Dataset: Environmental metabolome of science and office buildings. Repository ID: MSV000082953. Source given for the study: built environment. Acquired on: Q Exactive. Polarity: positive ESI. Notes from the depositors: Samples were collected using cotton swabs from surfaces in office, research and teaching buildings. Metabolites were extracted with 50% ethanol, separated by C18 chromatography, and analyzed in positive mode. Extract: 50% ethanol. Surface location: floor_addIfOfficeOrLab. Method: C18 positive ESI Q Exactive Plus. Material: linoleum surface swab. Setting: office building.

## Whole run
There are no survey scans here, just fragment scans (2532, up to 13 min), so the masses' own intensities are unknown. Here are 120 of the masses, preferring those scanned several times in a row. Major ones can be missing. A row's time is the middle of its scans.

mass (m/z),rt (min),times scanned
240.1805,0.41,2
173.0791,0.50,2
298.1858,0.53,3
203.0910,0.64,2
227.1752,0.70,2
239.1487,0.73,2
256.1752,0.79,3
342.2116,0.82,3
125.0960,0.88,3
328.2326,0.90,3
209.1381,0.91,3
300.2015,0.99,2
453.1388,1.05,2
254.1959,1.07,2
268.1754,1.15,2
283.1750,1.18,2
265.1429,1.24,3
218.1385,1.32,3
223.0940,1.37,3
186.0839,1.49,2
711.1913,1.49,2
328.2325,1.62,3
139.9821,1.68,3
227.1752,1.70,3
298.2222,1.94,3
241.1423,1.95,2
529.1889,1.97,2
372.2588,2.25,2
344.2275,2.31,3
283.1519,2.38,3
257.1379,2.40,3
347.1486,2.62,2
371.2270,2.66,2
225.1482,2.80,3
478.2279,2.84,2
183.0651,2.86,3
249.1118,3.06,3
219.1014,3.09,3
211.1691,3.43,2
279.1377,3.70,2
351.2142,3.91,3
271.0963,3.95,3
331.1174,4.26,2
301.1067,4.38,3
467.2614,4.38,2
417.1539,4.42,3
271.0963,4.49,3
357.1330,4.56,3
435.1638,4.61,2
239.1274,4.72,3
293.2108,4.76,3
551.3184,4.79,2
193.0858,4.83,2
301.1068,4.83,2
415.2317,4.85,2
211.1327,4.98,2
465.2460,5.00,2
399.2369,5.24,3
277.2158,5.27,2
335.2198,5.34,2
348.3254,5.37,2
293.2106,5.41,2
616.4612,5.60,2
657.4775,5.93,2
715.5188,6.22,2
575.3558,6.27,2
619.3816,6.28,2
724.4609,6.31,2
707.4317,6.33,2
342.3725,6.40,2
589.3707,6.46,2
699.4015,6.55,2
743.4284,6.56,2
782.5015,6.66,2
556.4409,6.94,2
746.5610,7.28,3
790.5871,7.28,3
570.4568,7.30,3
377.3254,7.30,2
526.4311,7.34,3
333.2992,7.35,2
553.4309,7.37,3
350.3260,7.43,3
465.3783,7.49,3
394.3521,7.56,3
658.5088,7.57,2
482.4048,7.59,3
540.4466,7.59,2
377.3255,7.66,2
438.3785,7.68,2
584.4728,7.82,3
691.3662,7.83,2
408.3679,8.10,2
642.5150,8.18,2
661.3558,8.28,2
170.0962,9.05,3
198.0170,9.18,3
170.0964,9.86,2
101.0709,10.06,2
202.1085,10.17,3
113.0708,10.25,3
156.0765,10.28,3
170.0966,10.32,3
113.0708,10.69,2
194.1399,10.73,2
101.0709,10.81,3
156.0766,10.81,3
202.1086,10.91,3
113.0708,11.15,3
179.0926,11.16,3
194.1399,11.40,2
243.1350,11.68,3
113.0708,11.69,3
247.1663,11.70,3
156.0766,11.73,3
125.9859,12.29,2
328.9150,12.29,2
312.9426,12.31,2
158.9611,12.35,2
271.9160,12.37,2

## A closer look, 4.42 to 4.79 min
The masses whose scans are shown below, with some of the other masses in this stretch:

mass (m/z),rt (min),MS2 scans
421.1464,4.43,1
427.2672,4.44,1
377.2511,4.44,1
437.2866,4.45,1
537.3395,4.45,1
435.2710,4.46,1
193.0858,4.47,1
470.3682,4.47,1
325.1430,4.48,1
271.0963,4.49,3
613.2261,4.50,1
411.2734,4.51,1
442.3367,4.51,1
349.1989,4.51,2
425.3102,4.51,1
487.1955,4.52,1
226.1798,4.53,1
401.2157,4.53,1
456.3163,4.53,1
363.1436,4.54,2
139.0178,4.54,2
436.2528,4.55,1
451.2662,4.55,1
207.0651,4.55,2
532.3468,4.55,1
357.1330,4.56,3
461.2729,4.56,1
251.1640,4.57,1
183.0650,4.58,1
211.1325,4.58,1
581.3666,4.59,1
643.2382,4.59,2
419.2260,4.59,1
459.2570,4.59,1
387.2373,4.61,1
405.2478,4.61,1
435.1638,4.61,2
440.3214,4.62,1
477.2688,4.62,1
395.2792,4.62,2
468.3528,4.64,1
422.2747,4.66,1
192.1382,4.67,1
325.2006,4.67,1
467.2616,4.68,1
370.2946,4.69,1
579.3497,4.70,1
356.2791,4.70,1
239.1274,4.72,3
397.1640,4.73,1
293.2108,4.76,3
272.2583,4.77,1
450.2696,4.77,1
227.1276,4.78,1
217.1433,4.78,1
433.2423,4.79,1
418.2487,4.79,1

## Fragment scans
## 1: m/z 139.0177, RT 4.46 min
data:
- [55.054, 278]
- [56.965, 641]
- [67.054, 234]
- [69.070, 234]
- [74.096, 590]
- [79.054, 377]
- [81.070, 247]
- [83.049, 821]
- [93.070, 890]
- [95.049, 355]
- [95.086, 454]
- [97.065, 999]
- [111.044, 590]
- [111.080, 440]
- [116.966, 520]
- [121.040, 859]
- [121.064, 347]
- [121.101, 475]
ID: Low-mass fragments fit 55.054 C4H7+. No formula scored well. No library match.

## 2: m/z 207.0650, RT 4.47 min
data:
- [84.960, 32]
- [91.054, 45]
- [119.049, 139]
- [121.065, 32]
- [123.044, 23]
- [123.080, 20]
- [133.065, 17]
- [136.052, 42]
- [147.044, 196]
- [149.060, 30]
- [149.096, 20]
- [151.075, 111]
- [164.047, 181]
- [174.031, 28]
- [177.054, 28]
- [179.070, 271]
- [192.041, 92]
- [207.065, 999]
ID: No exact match. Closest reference: 3,4-Dimethoxycinnamic acid, COc1ccc(C=CC(=O)O)cc1OC ([M+H-H2O]+ 191.0703), shifted by +15.9949 (+O). That gives C11H11O4+. The scaffold is a hypothesis.
Fragment ions: m/z 91.054 C7H7+; m/z 119.049 C8H7O+ (loss of C3H4O3); m/z 121.065 C8H9O+ (loss of C3H2O3); m/z 123.044 C7H7O2+ (loss of C4H4O2); m/z 133.065 C9H9O+ (loss of C2H2O3); m/z 136.052 C8H8O2+•; m/z 147.044 C9H7O2+ (loss of C2H4O2); m/z 149.060 C9H9O2+ (loss of C2H2O2); m/z 151.075 C9H11O2+ (loss of C2O2); m/z 164.047 C9H8O3+•; m/z 177.054 C10H9O3+ (loss of CH2O); m/z 179.070 C10H11O3+ (loss of CO); m/z 192.041 C10H8O4+•; m/z 207.065 precursor

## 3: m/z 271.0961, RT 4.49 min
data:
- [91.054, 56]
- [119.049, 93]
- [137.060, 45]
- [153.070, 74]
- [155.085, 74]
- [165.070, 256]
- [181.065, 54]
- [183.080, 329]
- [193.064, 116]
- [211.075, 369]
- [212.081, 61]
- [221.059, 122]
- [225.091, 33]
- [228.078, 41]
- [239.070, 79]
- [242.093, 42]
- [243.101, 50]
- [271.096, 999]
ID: Tentatively COc1cc(C=Cc2ccc(O)c(C=O)c2)ccc1O or a related isomer (C16H14O4, [M+H]+). (p = 0.51). Likely class: Stilbenes.
Chance of each structure for C16H14O4 [M+H]+: COc1cc(C=Cc2ccc(O)c(C=O)c2)ccc1O: 12%; COc1cc(C=Cc2ccc(O)cc2)cc(C=O)c1O (in silico): 5%; none of these: 83%
Fragment ions: m/z 91.054 C7H7+; m/z 119.049 C8H7O+; m/z 137.060 C8H9O2+; m/z 153.070 C12H9+; m/z 155.085 C12H11+; m/z 165.070 C13H9+; m/z 181.065 C13H9O+ (loss of C3H6O3); m/z 183.080 C13H11O+ (loss of C3H4O3); m/z 193.064 C14H9O+ (loss of C2H6O3); m/z 211.075 C14H11O2+ (loss of C2H4O2); m/z 221.059 C15H9O2+; m/z 225.091 C15H13O2+ (loss of CH2O2); m/z 228.078 C14H12O3+•; m/z 239.070 C15H11O3+ (loss of CH4O); m/z 242.093 C15H14O3+•; m/z 243.101 C15H15O3+ (loss of CO); m/z 271.096 precursor

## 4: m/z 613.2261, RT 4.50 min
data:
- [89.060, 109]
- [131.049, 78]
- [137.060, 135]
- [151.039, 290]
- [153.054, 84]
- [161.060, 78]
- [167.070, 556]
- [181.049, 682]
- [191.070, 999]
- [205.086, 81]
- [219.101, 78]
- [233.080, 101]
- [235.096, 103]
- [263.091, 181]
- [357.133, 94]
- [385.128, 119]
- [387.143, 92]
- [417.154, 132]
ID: C32H37O12+; most likely C32H36O12 as [M+H]+. No structure assigned. (p = 0.92).
Fragment ions: m/z 89.060 C4H9O2+; m/z 131.049 C9H7O+; m/z 137.060 C8H9O2+; m/z 151.039 C8H7O3+; m/z 153.054 C8H9O3+; m/z 161.060 C10H9O2+; m/z 167.070 C9H11O3+; m/z 181.049 C9H9O4+; m/z 191.070 C11H11O3+; m/z 205.086 C12H13O3+; m/z 219.101 C13H15O3+; m/z 233.080 C13H13O4+; m/z 235.096 C13H15O4+; m/z 263.091 C14H15O5+; m/z 357.133 C20H21O6+; m/z 385.128 C21H21O7+; m/z 387.143 C21H23O7+; m/z 417.154 C22H25O8+

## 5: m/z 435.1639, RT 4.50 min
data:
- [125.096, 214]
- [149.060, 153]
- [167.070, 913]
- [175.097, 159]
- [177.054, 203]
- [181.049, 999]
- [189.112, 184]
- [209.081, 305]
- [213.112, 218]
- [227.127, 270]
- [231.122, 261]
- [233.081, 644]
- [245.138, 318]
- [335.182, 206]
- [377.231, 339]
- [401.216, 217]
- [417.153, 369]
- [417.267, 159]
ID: C22H27O9+; most likely C22H26O9 as [M+H]+. No structure assigned. (p = 0.79).
Chance of each structure for C22H26O9 [M+H]+: Ciwujiatone, COc1cc(C(=O)C2COC(c3cc(OC)c(O)c(OC)c3)C2CO)cc(OC)c1O: 38%; COC(=O)C1C(c2cc(OC)c(O)c(OC)c2)OC(C)C12C=C(OC)C(=O)C(OC)=C2: 4%; none of these: 58%
Fragment ions: m/z 125.096 C8H13O+; m/z 149.060 C9H9O2+; m/z 167.070 C9H11O3+; m/z 175.097 C8H15O4+; m/z 177.054 C10H9O3+; m/z 181.049 C9H9O4+; m/z 189.112 C9H17O4+; m/z 209.081 C11H13O4+; m/z 213.112 C11H17O4+; m/z 227.127 C12H19O4+; m/z 231.122 C11H19O5+; m/z 233.081 C13H13O4+; m/z 245.138 C12H21O5+; m/z 417.153 C22H25O8+ (loss of H2O)

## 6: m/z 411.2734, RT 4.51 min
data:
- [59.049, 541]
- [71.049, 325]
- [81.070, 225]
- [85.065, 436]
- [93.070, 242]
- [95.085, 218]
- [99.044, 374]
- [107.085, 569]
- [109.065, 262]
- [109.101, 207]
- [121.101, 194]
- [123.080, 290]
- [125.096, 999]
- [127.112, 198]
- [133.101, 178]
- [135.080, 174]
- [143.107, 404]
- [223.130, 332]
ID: C23H39O6+; most likely C23H38O6 as [M+H]+. No structure assigned. (p = 0.90).
Fragment ions: m/z 59.049 C3H7O+; m/z 71.049 C4H7O+; m/z 81.070 C6H9+; m/z 85.065 C5H9O+; m/z 93.070 C7H9+; m/z 95.085 C7H11+; m/z 99.044 C5H7O2+; m/z 107.085 C8H11+; m/z 109.065 C7H9O+; m/z 109.101 C8H13+; m/z 121.101 C9H13+; m/z 123.080 C8H11O+; m/z 125.096 C8H13O+; m/z 127.112 C8H15O+; m/z 133.101 C10H13+; m/z 135.080 C9H11O+; m/z 143.107 C8H15O2+

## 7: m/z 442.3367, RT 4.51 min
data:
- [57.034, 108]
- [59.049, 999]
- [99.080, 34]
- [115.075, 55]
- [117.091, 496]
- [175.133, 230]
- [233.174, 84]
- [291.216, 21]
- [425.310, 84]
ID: Likely PPG (7), CC(O)COC(C)COC(C)COC(C)COC(C)COC(C)COC(C)CO (C21H44O8, [M+NH4]+). (p = 0.86). Likely class: Organooxygen compounds.
Chance of each structure for C21H44O8 [M+NH4]+: PPG (7), CC(O)COC(C)COC(C)COC(C)COC(C)COC(C)COC(C)CO: 86%; CC(O)COCC(C)OCC(C)OCC(C)OCC(C)OCC(C)OCC(C)O: 3%; none of these: 11%
Fragment ions: m/z 57.034 C3H5O+; m/z 59.049 C3H7O+; m/z 115.075 C6H11O2+; m/z 117.091 C6H13O2+; m/z 175.133 C9H19O3+; m/z 233.174 C12H25O4+; m/z 425.310 C21H45O8+ (loss of NH3)

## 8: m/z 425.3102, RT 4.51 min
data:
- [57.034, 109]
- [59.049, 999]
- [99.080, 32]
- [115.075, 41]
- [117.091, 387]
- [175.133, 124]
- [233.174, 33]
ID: Appears at about the same time as scan 7, and the two masses fit one molecule, C21H44O8, as [M+NH4]+ there and [M+H]+ here. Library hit: PPG (7); C21H44O8; [M+H]+; CC(O)COC(C)COC(C)COC(C)COC(C)COC(C)COC(C)CO.
Fragment ions: m/z 57.034 C3H5O+; m/z 59.049 C3H7O+; m/z 99.080 C6H11O+; m/z 115.075 C6H11O2+; m/z 117.091 C6H13O2+; m/z 175.133 C9H19O3+; m/z 233.174 C12H25O4+

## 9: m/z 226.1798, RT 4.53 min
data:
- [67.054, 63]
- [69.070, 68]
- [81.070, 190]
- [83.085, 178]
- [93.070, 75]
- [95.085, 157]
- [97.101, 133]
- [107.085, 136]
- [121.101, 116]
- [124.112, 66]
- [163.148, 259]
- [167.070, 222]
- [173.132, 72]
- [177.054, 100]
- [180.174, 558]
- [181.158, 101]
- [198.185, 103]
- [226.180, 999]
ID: Tentative composition C13H24NO2+. (p = 0.81).
Fragment ions: m/z 67.054 C5H7+; m/z 69.070 C5H9+; m/z 81.070 C6H9+; m/z 83.085 C6H11+; m/z 93.070 C7H9+; m/z 95.085 C7H11+; m/z 97.101 C7H13+; m/z 107.085 C8H11+; m/z 121.101 C9H13+; m/z 124.112 C8H14N+; m/z 163.148 C12H19+ (loss of CH5NO2); m/z 173.132 C13H17+ (loss of 2 H2O + NH3); m/z 180.174 C12H22N+ (loss of CH2O2); m/z 181.158 C12H21O+ (loss of CH3NO); m/z 198.185 C12H24NO+ (loss of CO); m/z 226.180 precursor

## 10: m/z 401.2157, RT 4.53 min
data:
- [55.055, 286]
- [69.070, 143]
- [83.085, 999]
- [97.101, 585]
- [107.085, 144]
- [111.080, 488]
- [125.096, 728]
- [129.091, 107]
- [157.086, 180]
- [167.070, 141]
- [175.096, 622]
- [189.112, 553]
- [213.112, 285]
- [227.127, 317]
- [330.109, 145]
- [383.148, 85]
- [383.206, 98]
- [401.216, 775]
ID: Tentative composition C20H33O8+. (p = 0.70).
Fragment ions: m/z 55.055 C4H7+; m/z 69.070 C5H9+; m/z 83.085 C6H11+; m/z 97.101 C7H13+; m/z 107.085 C8H11+; m/z 111.080 C7H11O+; m/z 125.096 C8H13O+; m/z 129.091 C7H13O2+; m/z 157.086 C8H13O3+; m/z 167.070 C9H11O3+; m/z 175.096 C8H15O4+; m/z 189.112 C9H17O4+; m/z 213.112 C11H17O4+; m/z 227.127 C12H19O4+; m/z 383.206 C20H31O7+ (loss of H2O); m/z 401.216 precursor

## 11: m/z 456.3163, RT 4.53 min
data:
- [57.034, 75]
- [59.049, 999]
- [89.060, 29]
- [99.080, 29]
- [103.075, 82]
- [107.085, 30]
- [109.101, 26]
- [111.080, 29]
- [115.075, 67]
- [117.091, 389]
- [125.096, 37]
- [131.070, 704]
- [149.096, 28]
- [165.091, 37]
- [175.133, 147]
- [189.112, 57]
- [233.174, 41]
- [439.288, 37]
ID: C21H46NO9+; most likely C21H42O9 as [M+NH4]+. No structure assigned. (p = 0.95).
Chance of each structure for C21H42O9 [M+NH4]+: CC(O)COC(C)COC(C)COC(C)COC(C)COC(C)COC(C)C(=O)O (in silico): 15%; CC(O)COC(C)COC(C)COC(C)COC(C)COC(C)COCCC(=O)O: 5%; none of these: 80%
Fragment ions: m/z 57.034 C3H5O+; m/z 59.049 C3H7O+; m/z 103.075 C5H11O2+; m/z 115.075 C6H11O2+; m/z 117.091 C6H13O2+; m/z 131.070 C6H11O3+; m/z 175.133 C9H19O3+; m/z 189.112 C9H17O4+; m/z 233.174 C12H25O4+

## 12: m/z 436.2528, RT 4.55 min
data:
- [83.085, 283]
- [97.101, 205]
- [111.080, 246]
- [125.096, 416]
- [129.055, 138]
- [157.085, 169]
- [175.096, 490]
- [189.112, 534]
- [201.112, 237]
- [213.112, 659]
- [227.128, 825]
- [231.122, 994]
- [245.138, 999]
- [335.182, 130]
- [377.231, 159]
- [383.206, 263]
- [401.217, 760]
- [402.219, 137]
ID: Tentative composition C20H38NO9+.
Fragment ions: m/z 83.085 C6H11+; m/z 97.101 C7H13+; m/z 111.080 C7H11O+; m/z 125.096 C8H13O+; m/z 129.055 C6H9O3+; m/z 157.085 C8H13O3+; m/z 175.096 C8H15O4+; m/z 189.112 C9H17O4+; m/z 201.112 C10H17O4+; m/z 213.112 C11H17O4+; m/z 227.128 C12H19O4+; m/z 231.122 C11H19O5+; m/z 245.138 C12H21O5+; m/z 383.206 C20H31O7+ (loss of 2 H2O + NH3); m/z 401.217 C20H33O8+ (loss of H2O + NH3)

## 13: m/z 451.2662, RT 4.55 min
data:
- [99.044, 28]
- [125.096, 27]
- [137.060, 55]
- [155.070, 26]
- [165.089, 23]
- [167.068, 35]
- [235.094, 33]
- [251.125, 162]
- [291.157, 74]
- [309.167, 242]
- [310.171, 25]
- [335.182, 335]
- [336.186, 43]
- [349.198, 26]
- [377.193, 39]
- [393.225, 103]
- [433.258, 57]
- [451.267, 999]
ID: Tentative composition C23H40NaO7+. This scan alone may not settle the call. (p = 0.73).
Fragment ions: m/z 99.044 C5H7O2+; m/z 125.096 C8H13O+; m/z 137.060 C8H9O2+; m/z 155.070 C8H11O3+; m/z 167.068 C7H12NaO3+; m/z 235.094 C11H16NaO4+; m/z 251.125 C12H20NaO4+; m/z 291.157 C15H24NaO4+; m/z 309.167 C15H26NaO5+; m/z 335.182 C17H28NaO5+; m/z 349.198 C18H30NaO5+; m/z 377.193 C19H30NaO6+ (loss of C4H10O); m/z 393.225 C20H34NaO6+ (loss of C3H6O); m/z 451.267 precursor

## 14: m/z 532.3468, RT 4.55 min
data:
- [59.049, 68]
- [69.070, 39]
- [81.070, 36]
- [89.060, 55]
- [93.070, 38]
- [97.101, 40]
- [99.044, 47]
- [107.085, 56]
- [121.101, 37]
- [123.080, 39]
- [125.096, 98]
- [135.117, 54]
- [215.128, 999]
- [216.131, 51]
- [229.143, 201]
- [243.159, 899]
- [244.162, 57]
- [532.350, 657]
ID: C27H50NO9+; most likely C27H46O9 as [M+NH4]+. No structure assigned. (p = 0.82).
Fragment ions: m/z 59.049 C3H7O+; m/z 89.060 C4H9O2+; m/z 99.044 C5H7O2+; m/z 107.085 C8H11+; m/z 125.096 C8H13O+; m/z 135.117 C10H15+; m/z 215.128 C11H19O4+; m/z 229.143 C12H21O4+; m/z 243.159 C13H23O4+; m/z 532.350 precursor

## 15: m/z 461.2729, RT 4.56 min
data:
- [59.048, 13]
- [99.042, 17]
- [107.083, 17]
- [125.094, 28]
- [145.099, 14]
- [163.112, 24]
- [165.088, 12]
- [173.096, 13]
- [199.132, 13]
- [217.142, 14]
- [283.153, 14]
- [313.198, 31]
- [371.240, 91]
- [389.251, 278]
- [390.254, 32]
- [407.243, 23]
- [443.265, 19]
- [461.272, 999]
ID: Elutes with scan 11, and together they fit one molecule, C21H42O9, as [M+NH4]+ there and [M+Na]+ here. So this ion is probably C21H42NaO9+.
Chance of each structure for C21H42O9 [M+Na]+: CC(O)COC(C)COC(C)COC(C)COC(C)COC(C)COC(C)C(=O)O (in silico): 6%; CC(O)COC(C)COC(C)COC(C)COC(C)COC(C)COCCC(=O)O: 4%; CC(=O)COC(C)COC(CO)COC(C)COC(C)COC(C)COC(C)CO (in silico): 4%; none of these: 86%
Fragment ions: m/z 99.042 C3H8NaO2+; m/z 125.094 C6H14NaO+; m/z 163.112 C11H15O+; m/z 165.088 C8H14NaO2+; m/z 173.096 C12H13O+; m/z 199.132 C11H19O3+; m/z 313.198 C15H30NaO5+; m/z 371.240 C18H36NaO6+ (loss of C3H6O3); m/z 389.251 C18H38NaO7+ (loss of C3H4O2); m/z 461.272 precursor

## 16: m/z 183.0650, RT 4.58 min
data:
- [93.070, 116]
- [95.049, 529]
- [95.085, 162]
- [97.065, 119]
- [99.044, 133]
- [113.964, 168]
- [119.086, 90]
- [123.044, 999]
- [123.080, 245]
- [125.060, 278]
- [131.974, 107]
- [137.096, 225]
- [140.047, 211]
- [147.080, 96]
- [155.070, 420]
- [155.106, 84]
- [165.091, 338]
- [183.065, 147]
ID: Tentatively Syringaldehyde, COc1cc(C=O)cc(OC)c1O or a related isomer (C9H10O4, [M+H]+). (p = 0.56).
Chance of each structure for C9H10O4 [M+H]+: Syringaldehyde, COc1cc(C=O)cc(OC)c1O: 35%; COC(=O)C12C=CC(C=CC1)OO2: 5%; 2-hydroxy-3,4-dimethoxybenzaldehyde, COc1ccc(C=O)c(O)c1OC: 4%; 4-Hydroxy-2,6-dimethoxybenzaldehyde, COc1cc(O)cc(OC)c1C=O: 3%; none of these: 53%
Fragment ions: m/z 93.070 C7H9+ (loss of C2H2O4); m/z 95.049 C6H7O+ (loss of C3H4O3); m/z 95.085 C7H11+ (loss of C2O4); m/z 97.065 C6H9O+ (loss of C3H2O3); m/z 99.044 C5H7O2+ (loss of C4H4O2); m/z 123.044 C7H7O2+ (loss of C2H4O2); m/z 125.060 C7H9O2+ (loss of C2H2O2); m/z 140.047 C7H8O3+•; m/z 155.070 C8H11O3+ (loss of CO); m/z 183.065 precursor

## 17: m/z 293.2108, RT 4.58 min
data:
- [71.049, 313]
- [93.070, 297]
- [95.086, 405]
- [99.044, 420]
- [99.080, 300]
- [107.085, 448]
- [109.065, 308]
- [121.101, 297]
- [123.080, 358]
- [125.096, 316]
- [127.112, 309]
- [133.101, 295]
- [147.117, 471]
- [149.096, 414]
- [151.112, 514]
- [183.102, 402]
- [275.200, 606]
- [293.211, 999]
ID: Composition C18H29O3+; not identified further. This scan alone may not settle the call. (p = 0.98).
Fragment ions: m/z 71.049 C4H7O+; m/z 93.070 C7H9+; m/z 95.086 C7H11+; m/z 99.044 C5H7O2+; m/z 99.080 C6H11O+; m/z 107.085 C8H11+; m/z 109.065 C7H9O+; m/z 121.101 C9H13+; m/z 123.080 C8H11O+; m/z 125.096 C8H13O+; m/z 127.112 C8H15O+; m/z 133.101 C10H13+; m/z 147.117 C11H15+; m/z 149.096 C10H13O+; m/z 151.112 C10H15O+; m/z 183.102 C10H15O3+; m/z 275.200 C18H27O2+ (loss of H2O); m/z 293.211 precursor

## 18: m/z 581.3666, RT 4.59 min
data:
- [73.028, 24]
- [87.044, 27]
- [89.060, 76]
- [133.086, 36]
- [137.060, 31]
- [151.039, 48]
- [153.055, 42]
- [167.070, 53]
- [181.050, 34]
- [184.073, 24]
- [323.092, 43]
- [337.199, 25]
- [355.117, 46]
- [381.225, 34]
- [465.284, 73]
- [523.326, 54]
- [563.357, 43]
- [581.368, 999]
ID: Neutral losses: H2O to 563.357. Low-mass fragments fit 167.070 C9H11O3+, 153.055 C8H9O3+, 137.060 C8H9O2+, 133.086 C6H13O3+, 89.060 C4H9O2+, 87.044 C4H7O2+, 73.028 C3H5O2+. Possible markers: 133.086 (polyethylene glycol unit), 89.060 (polyethylene glycol unit). No formula scored well. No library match.

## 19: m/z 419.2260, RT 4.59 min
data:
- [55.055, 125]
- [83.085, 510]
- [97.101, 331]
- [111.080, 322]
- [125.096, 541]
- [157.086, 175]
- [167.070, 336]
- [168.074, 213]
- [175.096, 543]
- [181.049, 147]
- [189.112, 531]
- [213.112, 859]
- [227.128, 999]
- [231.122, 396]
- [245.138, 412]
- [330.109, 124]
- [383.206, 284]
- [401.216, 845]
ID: Tentative composition C20H35O9+.
Fragment ions: m/z 55.055 C4H7+; m/z 83.085 C6H11+; m/z 97.101 C7H13+; m/z 111.080 C7H11O+; m/z 125.096 C8H13O+; m/z 157.086 C8H13O3+; m/z 167.070 C9H11O3+; m/z 175.096 C8H15O4+; m/z 181.049 C9H9O4+; m/z 189.112 C9H17O4+; m/z 213.112 C11H17O4+; m/z 227.128 C12H19O4+; m/z 231.122 C11H19O5+; m/z 245.138 C12H21O5+; m/z 383.206 C20H31O7+ (loss of 2 H2O); m/z 401.216 C20H33O8+ (loss of H2O)

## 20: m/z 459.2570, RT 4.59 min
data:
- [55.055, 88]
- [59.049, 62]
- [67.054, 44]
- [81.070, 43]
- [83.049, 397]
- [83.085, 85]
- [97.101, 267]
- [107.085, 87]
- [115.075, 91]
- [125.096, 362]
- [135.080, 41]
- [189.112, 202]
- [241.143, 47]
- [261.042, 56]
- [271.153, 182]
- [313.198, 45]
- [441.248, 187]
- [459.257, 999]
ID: Formula candidates: C23H39O9+ 0.64. Under C23H39O9+: assigned ions: 441.248 C23H37O8+, 271.153 C14H23O5+, 241.143 C13H21O4+, 189.112 C9H17O4+, 135.080 C9H11O+, 125.096 C8H13O+, 115.075 C6H11O2+, 107.085 C8H11+, 97.101 C7H13+, 83.085 C6H11+, 83.049 C5H7O+, 81.070 C6H9+, 67.054 C5H7+, 59.049 C3H7O+, 55.055 C4H7+. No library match.

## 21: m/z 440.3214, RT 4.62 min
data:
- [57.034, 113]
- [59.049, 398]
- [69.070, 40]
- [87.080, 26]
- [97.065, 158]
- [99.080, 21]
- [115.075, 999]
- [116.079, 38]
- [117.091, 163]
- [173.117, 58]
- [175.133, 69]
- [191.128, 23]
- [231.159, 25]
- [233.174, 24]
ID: C21H46NO8+; most likely C21H42O8 as [M+NH4]+. No structure assigned. (p = 0.99).
Chance of each structure for C21H42O8 [M+NH4]+: CC(O)COC(C)COC(C)COC(C)COC(C)COC(C)COCC1CO1 (in silico): 10%; CC(=O)COC(C)COC(C)COC(C)COC(C)COC(C)COC(C)CO (in silico): 3%; none of these: 87%
Fragment ions: m/z 57.034 C3H5O+; m/z 59.049 C3H7O+; m/z 97.065 C6H9O+; m/z 115.075 C6H11O2+; m/z 117.091 C6H13O2+; m/z 173.117 C9H17O3+; m/z 175.133 C9H19O3+

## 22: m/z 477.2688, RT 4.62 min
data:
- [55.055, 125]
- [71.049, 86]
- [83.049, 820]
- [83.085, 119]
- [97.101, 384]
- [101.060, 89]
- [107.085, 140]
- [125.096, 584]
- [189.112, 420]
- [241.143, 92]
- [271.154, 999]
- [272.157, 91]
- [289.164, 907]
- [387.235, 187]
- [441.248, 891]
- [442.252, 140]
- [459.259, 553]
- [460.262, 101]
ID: C23H41O10+; most likely C23H40O10 as [M+H]+. No structure assigned. (p = 0.98).
Chance of each structure for C23H40O10 [M+H]+: O=C(O)CCCCCCCC(=O)OCC(CO)(CO)COC(=O)CCCCCCCC(=O)O (in silico): 19%; none of these: 81%
Fragment ions: m/z 55.055 C4H7+; m/z 71.049 C4H7O+; m/z 83.049 C5H7O+; m/z 83.085 C6H11+; m/z 97.101 C7H13+; m/z 101.060 C5H9O2+; m/z 107.085 C8H11+; m/z 125.096 C8H13O+; m/z 189.112 C9H17O4+; m/z 241.143 C13H21O4+; m/z 271.154 C14H23O5+; m/z 289.164 C14H25O6+; m/z 441.248 C23H37O8+ (loss of 2 H2O); m/z 459.259 C23H39O9+ (loss of H2O)

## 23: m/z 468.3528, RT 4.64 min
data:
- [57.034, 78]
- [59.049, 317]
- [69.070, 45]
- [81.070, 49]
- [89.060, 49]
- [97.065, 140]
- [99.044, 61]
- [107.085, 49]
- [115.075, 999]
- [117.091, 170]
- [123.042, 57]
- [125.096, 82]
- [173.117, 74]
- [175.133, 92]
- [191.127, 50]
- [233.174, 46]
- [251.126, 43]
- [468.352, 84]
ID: Tentative composition C23H50NO8+. This ion alone may not settle the call. (p = 0.58).
Fragment ions: m/z 57.034 C3H5O+; m/z 59.049 C3H7O+; m/z 69.070 C5H9+; m/z 81.070 C6H9+; m/z 89.060 C4H9O2+; m/z 97.065 C6H9O+; m/z 99.044 C5H7O2+; m/z 107.085 C8H11+; m/z 115.075 C6H11O2+; m/z 117.091 C6H13O2+; m/z 125.096 C8H13O+; m/z 173.117 C9H17O3+; m/z 175.133 C9H19O3+; m/z 191.127 C9H19O4+; m/z 233.174 C12H25O4+; m/z 468.352 precursor

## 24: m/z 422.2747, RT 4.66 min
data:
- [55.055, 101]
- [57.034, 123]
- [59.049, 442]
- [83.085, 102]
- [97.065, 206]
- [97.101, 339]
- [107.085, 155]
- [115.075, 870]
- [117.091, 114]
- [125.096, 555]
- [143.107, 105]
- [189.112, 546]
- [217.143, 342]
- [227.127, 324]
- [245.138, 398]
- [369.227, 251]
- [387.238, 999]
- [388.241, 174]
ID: C20H40NO8+; most likely C20H36O8 as [M+NH4]+. No structure assigned. (p = 0.95).
Fragment ions: m/z 55.055 C4H7+; m/z 57.034 C3H5O+; m/z 59.049 C3H7O+; m/z 83.085 C6H11+; m/z 97.065 C6H9O+; m/z 97.101 C7H13+; m/z 107.085 C8H11+; m/z 115.075 C6H11O2+; m/z 117.091 C6H13O2+; m/z 125.096 C8H13O+; m/z 143.107 C8H15O2+; m/z 189.112 C9H17O4+; m/z 217.143 C11H21O4+; m/z 227.127 C12H19O4+; m/z 245.138 C12H21O5+; m/z 369.227 C20H33O6+ (loss of 2 H2O + NH3); m/z 387.238 C20H35O7+ (loss of H2O + NH3)

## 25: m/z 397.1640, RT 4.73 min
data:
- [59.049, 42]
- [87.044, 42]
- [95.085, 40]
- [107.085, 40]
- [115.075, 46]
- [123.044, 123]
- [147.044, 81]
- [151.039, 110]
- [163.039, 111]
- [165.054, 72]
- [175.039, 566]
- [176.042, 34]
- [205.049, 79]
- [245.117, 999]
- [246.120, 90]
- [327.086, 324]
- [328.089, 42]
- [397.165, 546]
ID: Tentative composition C23H25O6+. (p = 0.68).
Fragment ions: m/z 59.049 C3H7O+; m/z 87.044 C4H7O2+; m/z 107.085 C8H11+; m/z 115.075 C6H11O2+; m/z 123.044 C7H7O2+; m/z 147.044 C9H7O2+; m/z 151.039 C8H7O3+; m/z 163.039 C9H7O3+; m/z 165.054 C9H9O3+; m/z 175.039 C10H7O3+; m/z 205.049 C11H9O4+; m/z 245.117 C15H17O3+; m/z 327.086 C18H15O6+ (loss of C5H10); m/z 397.165 precursor

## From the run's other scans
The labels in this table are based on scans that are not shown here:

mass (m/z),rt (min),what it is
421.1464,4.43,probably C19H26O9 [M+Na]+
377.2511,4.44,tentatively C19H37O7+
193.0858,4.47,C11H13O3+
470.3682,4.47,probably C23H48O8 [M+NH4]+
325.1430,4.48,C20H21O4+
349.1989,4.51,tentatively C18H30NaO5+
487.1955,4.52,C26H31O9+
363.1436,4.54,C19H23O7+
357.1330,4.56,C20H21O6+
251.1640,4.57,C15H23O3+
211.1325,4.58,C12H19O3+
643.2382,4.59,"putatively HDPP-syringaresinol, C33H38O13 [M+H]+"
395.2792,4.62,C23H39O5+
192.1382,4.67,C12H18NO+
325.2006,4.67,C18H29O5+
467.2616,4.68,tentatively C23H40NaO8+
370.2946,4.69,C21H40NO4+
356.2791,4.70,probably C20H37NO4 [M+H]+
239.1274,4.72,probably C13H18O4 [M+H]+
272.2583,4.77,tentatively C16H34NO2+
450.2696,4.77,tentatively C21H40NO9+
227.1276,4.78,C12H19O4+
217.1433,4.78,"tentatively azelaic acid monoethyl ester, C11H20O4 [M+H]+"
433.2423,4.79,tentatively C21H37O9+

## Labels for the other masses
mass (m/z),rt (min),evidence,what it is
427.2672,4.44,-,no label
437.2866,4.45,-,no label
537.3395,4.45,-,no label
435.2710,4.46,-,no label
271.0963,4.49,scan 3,"tentatively COc1cc(C=Cc2ccc(O)c(C=O)c2)ccc1O or an isomer, C16H14O4 [M+H]+"
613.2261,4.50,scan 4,probably C32H36O12 [M+H]+
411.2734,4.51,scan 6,probably C23H38O6 [M+H]+
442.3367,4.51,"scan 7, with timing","probably [M+NH4]+ of the molecule that gives 425.3102 (putatively PPG (7)), usually a lab contaminant"
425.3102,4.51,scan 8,"putatively PPG (7), C21H44O8 [M+H]+, usually a lab contaminant"
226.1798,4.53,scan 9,tentatively C13H24NO2+
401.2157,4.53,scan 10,tentatively C20H33O8+
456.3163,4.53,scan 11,probably C21H42O9 [M+NH4]+
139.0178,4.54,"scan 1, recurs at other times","no label (perhaps background, or a peak's tail)"
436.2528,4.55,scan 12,tentatively C20H38NO9+
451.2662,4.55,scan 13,tentatively C23H40NaO7+
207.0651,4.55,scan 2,C11H11O4+
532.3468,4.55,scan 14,probably C27H46O9 [M+NH4]+
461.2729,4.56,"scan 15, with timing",probably [M+Na]+ of the molecule that gives 456.3163 (C21H42O9)
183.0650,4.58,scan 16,"tentatively Syringaldehyde or an isomer, C9H10O4 [M+H]+"
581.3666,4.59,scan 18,no label
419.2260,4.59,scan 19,tentatively C20H35O9+
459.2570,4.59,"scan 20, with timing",probably [M+H-H2O]+ of the molecule that gives 477.2688 (C23H40O10)
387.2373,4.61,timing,probably [M+H-H2O]+ of the molecule that gives 422.2747 (C20H36O8)
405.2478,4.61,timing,probably [M+H]+ of the molecule that gives 422.2747 (C20H36O8)
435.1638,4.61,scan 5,probably C22H26O9 [M+H]+
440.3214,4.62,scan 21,probably C21H42O8 [M+NH4]+
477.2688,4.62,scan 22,probably C23H40O10 [M+H]+
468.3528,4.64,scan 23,tentatively C23H50NO8+
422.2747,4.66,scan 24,probably C20H36O8 [M+NH4]+
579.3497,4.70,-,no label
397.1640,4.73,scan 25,tentatively C23H25O6+
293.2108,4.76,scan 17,probably C18H29O3+
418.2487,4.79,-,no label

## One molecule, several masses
- At 4.51 min, 2 masses probably come from one molecule, putatively PPG (7) (C21H44O8), usually a lab contaminant: 425.3102 [M+H]+ and 442.3367 [M+NH4]+.
- At 4.53 min, 2 masses probably come from one molecule, C21H42O9: 456.3163 [M+NH4]+ and 461.2729 [M+Na]+.
- At 4.62 min, 2 masses probably come from one molecule, C23H40O10: 477.2688 [M+H]+ and 459.2570 [M+H-H2O]+.
- At 4.66 min, 3 masses probably come from one molecule, C20H36O8: 422.2747 [M+NH4]+, 405.2478 [M+H]+ and 387.2373 [M+H-H2O]+.